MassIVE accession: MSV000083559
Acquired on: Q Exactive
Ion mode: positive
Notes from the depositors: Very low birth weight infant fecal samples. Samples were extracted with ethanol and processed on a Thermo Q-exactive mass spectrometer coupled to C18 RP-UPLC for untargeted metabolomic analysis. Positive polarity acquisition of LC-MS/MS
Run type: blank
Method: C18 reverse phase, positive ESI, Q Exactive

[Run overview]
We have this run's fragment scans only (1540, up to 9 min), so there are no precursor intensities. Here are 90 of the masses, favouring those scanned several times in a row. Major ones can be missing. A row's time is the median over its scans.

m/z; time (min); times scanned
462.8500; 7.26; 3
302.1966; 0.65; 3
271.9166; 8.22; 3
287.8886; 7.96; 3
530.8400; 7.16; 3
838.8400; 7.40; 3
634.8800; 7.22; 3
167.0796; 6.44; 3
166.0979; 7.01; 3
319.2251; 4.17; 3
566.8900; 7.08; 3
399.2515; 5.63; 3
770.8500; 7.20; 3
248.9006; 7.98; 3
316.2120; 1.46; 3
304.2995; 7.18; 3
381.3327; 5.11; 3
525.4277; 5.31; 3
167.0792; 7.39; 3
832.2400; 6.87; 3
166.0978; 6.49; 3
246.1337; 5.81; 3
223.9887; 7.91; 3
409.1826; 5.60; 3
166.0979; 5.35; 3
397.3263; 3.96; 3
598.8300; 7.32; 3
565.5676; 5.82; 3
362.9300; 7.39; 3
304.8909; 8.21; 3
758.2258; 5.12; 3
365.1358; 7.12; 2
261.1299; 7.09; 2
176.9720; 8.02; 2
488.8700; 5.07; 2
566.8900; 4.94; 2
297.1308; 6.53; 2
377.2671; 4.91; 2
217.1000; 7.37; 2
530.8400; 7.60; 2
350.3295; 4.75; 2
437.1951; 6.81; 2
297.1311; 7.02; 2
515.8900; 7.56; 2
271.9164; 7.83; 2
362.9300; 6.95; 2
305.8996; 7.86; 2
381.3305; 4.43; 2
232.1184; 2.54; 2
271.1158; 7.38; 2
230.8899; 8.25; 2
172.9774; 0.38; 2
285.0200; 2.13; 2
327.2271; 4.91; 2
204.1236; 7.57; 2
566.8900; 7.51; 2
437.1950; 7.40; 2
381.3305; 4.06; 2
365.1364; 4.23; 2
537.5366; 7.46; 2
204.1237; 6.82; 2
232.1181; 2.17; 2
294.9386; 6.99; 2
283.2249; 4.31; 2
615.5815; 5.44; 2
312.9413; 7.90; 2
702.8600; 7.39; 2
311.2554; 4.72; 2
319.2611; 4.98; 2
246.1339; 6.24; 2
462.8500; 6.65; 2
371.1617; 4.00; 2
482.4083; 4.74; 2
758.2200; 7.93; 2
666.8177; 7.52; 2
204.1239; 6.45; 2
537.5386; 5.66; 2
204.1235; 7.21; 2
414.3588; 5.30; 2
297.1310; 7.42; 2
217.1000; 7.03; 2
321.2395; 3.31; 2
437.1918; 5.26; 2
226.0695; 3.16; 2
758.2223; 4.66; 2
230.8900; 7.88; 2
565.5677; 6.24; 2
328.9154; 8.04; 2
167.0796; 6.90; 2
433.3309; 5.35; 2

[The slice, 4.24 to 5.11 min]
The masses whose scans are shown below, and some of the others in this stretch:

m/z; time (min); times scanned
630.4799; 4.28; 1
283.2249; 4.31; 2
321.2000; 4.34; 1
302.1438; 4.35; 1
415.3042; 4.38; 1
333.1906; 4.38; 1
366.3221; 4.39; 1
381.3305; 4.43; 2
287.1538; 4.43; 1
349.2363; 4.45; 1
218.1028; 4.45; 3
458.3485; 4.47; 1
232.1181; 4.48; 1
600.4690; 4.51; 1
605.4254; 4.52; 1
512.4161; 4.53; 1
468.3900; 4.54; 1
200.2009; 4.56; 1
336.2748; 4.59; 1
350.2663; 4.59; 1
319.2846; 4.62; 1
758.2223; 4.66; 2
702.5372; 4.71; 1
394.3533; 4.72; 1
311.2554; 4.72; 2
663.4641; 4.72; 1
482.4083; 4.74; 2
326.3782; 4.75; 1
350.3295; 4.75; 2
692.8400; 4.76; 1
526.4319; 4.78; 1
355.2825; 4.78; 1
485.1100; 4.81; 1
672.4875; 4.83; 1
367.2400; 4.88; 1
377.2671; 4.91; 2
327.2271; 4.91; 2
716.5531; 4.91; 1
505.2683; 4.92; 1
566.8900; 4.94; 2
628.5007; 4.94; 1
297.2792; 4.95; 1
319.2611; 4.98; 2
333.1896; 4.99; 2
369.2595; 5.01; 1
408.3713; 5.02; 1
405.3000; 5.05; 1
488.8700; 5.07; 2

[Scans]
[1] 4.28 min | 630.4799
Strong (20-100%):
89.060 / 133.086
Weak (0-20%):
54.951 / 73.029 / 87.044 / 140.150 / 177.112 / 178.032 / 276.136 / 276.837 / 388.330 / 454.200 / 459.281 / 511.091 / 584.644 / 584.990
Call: Likely formula C31H64O11 ([M+NH4]+, ion C31H68NO11+). (p = 0.95). Class: Organooxygen compounds.
Peak assignments: 87.044 C4H7O2+; 89.060 C4H9O2+; 133.086 C6H13O3+; 177.112 C8H17O4+; 459.281 C20H43O11+
Chance of each structure for C31H64O11 [M+NH4]+: 0.13 CCCCCCCCCCCOCCOCCOCCOCCOCCOCCOCCOCCOCCOCCO; 0.03 CCCCCCCCCC(C)OCCOCCOCCOCCOCCOCCOCCOCCOCCOCCO (in silico); 0.84 something else

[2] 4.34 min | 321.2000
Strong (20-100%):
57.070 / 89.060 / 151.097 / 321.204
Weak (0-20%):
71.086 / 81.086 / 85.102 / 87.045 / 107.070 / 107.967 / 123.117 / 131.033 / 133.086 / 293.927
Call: Fragments with one fitting formula: 89.060 C4H9O2+, 85.102 C6H13+, 71.086 C5H11+, 57.070 C4H9+. No confident formula. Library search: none.

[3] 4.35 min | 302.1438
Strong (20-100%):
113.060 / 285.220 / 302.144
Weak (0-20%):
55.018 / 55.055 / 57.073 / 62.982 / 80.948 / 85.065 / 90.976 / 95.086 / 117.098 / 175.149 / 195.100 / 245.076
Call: Fragments with one fitting formula: 113.060 C6H9O2+, 95.086 C7H11+, 55.055 C4H7+, 55.018 C3H3O+. No confident formula. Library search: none.

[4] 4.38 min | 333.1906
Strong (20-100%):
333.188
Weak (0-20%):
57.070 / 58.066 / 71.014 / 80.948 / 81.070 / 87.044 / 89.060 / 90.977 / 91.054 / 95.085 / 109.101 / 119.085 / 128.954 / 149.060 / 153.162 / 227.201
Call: Fragments with one fitting formula: 119.085 C9H11+, 109.101 C8H13+, 95.085 C7H11+, 91.054 C7H7+, 89.060 C4H9O2+, 87.044 C4H7O2+, 81.070 C6H9+, 71.014 C3H3O2+, 58.066 C3H8N+, 57.070 C4H9+. No confident formula. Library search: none.

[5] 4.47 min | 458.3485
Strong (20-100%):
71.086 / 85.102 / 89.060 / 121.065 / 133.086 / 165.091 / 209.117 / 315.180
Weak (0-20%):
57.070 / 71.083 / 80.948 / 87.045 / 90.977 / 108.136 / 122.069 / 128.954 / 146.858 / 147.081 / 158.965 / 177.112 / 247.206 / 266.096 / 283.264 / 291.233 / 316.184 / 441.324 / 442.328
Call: Ion formula C25H48NO6+; adduct and structure open. (p = 1.00). Class: Benzene and substituted derivatives.
Peak assignments: 57.070 C4H9+; 71.086 C5H11+; 85.102 C6H13+; 87.045 C4H7O2+; 121.065 C8H9O+; 147.081 C10H11O+; 165.091 C10H13O2+; 209.117 C12H17O3+; 247.206 C17H27O+; 283.264 C18H35O2+; 315.180 C16H27O6+

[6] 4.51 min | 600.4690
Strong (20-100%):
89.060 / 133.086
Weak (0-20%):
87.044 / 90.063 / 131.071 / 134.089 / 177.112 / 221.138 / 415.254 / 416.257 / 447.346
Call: [M+NH4]+ of C30H62O10; probably Polidocanol, CCCCCCCCCCCCOCCOCCOCCOCCOCCOCCOCCOCCOCCO or a near isomer. (p = 0.86).
Peak assignments: 87.044 C4H7O2+; 89.060 C4H9O2+; 133.086 C6H13O3+; 177.112 C8H17O4+; 415.254 C18H39O10+

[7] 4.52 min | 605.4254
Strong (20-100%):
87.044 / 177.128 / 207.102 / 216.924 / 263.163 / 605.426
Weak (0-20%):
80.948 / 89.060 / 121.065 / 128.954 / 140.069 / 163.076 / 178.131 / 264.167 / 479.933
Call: Elutes with scan 6, and the two masses fit one molecule, C30H62O10, as [M+NH4]+ there and [M+Na]+ here. [M+Na]+ of C30H62O10; probably Polidocanol, CCCCCCCCCCCCOCCOCCOCCOCCOCCOCCOCCOCCOCCO or a near isomer. This ion alone may not settle the call. (p = 0.80).
Peak assignments: 87.044 C4H7O2+; 89.060 C4H9O2+; 121.065 C8H9O+; 163.076 C10H11O2+; 177.128 C12H17O+; 207.102 C12H15O3+; 605.426 precursor

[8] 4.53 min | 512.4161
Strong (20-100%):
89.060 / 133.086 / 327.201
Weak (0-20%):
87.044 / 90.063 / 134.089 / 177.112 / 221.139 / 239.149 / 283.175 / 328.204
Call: Likely formula C26H54O8 ([M+NH4]+, ion C26H58NO8+). (p = 0.96). Class: Organooxygen compounds.
Peak assignments: 89.060 C4H9O2+; 133.086 C6H13O3+; 177.112 C8H17O4+; 327.201 C14H31O8+

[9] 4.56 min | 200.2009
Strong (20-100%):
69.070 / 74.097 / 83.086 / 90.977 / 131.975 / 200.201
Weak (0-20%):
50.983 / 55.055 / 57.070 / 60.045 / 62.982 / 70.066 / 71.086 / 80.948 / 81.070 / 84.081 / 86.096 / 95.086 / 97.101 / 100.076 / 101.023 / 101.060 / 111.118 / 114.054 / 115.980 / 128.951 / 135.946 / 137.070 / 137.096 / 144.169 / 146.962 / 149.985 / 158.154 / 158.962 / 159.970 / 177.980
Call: Ion formula C12H26NO+; adduct and structure open. (p = 0.93).
Peak assignments: 55.055 C4H7+; 57.070 C4H9+; 60.045 C2H6NO+; 69.070 C5H9+; 70.066 C4H8N+; 71.086 C5H11+; 74.097 C4H12N+; 81.070 C6H9+; 83.086 C6H11+; 84.081 C5H10N+; 86.096 C5H12N+; 95.086 C7H11+; 97.101 C7H13+; 100.076 C5H10NO+; 111.118 C8H15+; 158.154 C9H20NO+; 200.201 precursor

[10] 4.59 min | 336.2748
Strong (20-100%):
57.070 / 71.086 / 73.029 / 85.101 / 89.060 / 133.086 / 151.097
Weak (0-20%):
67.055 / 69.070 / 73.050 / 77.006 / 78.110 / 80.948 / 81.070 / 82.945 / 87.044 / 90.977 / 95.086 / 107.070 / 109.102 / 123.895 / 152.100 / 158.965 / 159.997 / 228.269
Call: Likely formula C17H34O5 ([M+NH4]+, ion C17H38NO5+). (p = 0.95).
Peak assignments: 57.070 C4H9+; 71.086 C5H11+; 73.029 C3H5O2+; 81.070 C6H9+; 85.101 C6H13+; 151.097 C6H15O4+
Chance of each structure for C17H34O5 [M+NH4]+: 0.19 CCCCCCCCCCOCCOCCOCCOC=O (in silico); 0.81 something else

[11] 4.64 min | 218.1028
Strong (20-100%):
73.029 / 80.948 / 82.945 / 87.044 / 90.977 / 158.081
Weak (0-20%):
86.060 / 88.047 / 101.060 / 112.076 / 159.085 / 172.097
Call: Likely formula C9H15NO5 ([M+H]+, ion C9H16NO5+). (p = 0.82).
Peak assignments: 73.029 C3H5O2+; 86.060 C4H8NO+; 87.044 C4H7O2+; 158.081 C7H12NO3+; 172.097 C8H14NO3+

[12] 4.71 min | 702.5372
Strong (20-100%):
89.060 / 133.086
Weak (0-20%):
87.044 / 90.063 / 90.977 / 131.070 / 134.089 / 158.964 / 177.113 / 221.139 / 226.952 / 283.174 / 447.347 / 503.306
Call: Ion formula probably C35H76NO12+. (p = 0.58).
Peak assignments: 87.044 C4H7O2+; 89.060 C4H9O2+; 133.086 C6H13O3+; 177.113 C8H17O4+; 503.306 C22H47O12+
Chance of each structure for C35H72O12 [M+NH4]+: 0.41 CCCCCCCCCCCCCOCCOCCOCCOCCOCCOCCOCCOCCOCCOCCOCCO; 0.59 something else

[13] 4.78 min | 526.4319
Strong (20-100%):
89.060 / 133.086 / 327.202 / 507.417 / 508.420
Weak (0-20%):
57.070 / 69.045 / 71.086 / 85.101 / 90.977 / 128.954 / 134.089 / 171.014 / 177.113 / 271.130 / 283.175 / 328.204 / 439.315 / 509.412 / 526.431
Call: Ion formula C27H60NO8+; adduct and structure open. (p = 0.98). Class: Organooxygen compounds.
Peak assignments: 57.070 C4H9+; 71.086 C5H11+; 327.202 C14H31O8+; 508.420 C27H58NO7+; 526.431 precursor

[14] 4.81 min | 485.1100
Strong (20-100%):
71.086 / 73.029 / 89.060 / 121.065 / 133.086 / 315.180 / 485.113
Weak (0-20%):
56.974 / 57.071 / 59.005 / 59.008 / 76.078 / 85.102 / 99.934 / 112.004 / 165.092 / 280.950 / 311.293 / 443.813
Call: Fragments with one fitting formula: 133.086 C6H13O3+, 121.065 C8H9O+, 112.004 C4H2NO3+, 89.060 C4H9O2+, 85.102 C6H13+, 73.029 C3H5O2+, 71.086 C5H11+, 57.071 C4H9+. No confident formula. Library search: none.

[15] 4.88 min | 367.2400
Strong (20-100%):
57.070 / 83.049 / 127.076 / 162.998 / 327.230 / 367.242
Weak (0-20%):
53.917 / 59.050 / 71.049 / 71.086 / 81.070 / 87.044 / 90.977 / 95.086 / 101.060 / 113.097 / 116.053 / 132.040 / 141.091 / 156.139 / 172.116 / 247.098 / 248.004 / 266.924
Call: Fragments with one fitting formula: 156.139 C9H18NO+, 127.076 C7H11O2+, 113.097 C7H13O+, 95.086 C7H11+, 87.044 C4H7O2+, 83.049 C5H7O+, 81.070 C6H9+, 71.086 C5H11+, 71.049 C4H7O+, 59.050 C3H7O+, 57.070 C4H9+. No confident formula. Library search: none.

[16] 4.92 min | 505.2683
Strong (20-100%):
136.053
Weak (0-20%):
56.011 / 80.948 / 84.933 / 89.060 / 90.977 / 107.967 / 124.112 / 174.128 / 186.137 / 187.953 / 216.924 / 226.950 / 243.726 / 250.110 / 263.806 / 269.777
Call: Fragments with one fitting formula: 174.128 C12H16N+, 124.112 C8H14N+, 89.060 C4H9O2+. No confident formula. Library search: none.

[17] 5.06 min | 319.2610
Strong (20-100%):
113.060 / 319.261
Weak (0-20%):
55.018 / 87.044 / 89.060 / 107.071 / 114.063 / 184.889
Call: Ion formula probably C19H36NaO2+. This ion alone may not settle the call. (p = 0.76).
Peak assignments: 55.018 C3H3O+; 113.060 C6H9O2+; 319.261 precursor

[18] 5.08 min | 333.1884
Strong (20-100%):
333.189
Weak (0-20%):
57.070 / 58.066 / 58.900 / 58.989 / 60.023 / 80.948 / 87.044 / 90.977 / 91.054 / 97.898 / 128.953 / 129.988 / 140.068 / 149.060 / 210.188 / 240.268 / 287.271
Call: Fragments with one fitting formula: 91.054 C7H7+, 87.044 C4H7O2+, 58.066 C3H8N+, 57.070 C4H9+. No confident formula. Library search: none.

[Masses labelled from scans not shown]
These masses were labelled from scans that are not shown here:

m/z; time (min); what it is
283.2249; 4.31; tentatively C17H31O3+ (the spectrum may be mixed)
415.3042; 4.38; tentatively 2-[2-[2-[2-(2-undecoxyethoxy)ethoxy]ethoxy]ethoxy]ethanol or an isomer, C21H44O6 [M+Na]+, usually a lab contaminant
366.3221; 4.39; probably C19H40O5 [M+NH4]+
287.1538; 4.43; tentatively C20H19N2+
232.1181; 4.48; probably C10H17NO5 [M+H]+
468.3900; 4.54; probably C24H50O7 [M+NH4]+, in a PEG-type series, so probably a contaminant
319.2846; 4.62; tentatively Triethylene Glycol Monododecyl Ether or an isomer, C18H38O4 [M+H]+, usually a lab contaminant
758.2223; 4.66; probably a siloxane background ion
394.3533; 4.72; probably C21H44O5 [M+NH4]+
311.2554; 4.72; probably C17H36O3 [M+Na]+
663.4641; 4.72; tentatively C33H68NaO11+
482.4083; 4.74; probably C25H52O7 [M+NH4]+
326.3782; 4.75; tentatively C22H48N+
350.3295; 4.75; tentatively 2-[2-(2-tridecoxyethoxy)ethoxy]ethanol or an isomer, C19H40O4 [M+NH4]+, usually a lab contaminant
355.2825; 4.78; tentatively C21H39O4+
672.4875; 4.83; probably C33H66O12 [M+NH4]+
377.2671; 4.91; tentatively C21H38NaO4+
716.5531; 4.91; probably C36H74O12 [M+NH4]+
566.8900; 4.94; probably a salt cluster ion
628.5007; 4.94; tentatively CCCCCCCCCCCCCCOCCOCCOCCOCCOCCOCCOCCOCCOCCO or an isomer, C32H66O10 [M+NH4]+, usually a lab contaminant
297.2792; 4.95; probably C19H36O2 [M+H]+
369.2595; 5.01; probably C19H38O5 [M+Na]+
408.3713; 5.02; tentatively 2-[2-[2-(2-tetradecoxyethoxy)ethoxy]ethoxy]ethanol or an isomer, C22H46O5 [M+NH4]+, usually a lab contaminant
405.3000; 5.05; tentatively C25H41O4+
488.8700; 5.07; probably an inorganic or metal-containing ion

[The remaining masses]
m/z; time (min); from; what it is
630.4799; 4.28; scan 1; probably C31H64O11 [M+NH4]+
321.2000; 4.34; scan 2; unknown
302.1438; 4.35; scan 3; unknown
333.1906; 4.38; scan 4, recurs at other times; unknown (perhaps background, or a peak's tail)
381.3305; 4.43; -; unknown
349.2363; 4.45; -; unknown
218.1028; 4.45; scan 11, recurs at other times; probably C9H15NO5 [M+H]+ (perhaps background, or a peak's tail)
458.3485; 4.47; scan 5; C25H48NO6+
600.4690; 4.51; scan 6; likely Polidocanol or an isomer, C30H62O10 [M+NH4]+, usually a lab contaminant
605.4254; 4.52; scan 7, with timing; probably [M+Na]+ of the molecule that gives 600.4690 (likely Polidocanol or an isomer), usually a lab contaminant
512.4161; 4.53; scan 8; probably C26H54O8 [M+NH4]+, in a PEG-type series, so probably a contaminant
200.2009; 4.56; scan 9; C12H26NO+
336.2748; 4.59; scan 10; probably C17H34O5 [M+NH4]+
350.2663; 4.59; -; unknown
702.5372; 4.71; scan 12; tentatively C35H76NO12+
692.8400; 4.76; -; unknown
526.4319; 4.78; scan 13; C27H60NO8+
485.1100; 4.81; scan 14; unknown
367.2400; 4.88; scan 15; unknown
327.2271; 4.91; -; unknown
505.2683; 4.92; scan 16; unknown
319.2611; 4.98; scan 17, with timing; probably [M+Na]+ of the molecule that gives 297.2792 (C19H36O2)
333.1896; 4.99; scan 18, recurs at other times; unknown (perhaps background, or a peak's tail)

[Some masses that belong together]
- At 4.51 min, 2 masses probably come from one molecule, likely Polidocanol or an isomer (C30H62O10), usually a lab contaminant: 600.4690 [M+NH4]+ and 605.4254 [M+Na]+.
- At 4.95 min, 2 masses probably come from one molecule, C19H36O2: 297.2792 [M+H]+ and 319.2611 [M+Na]+.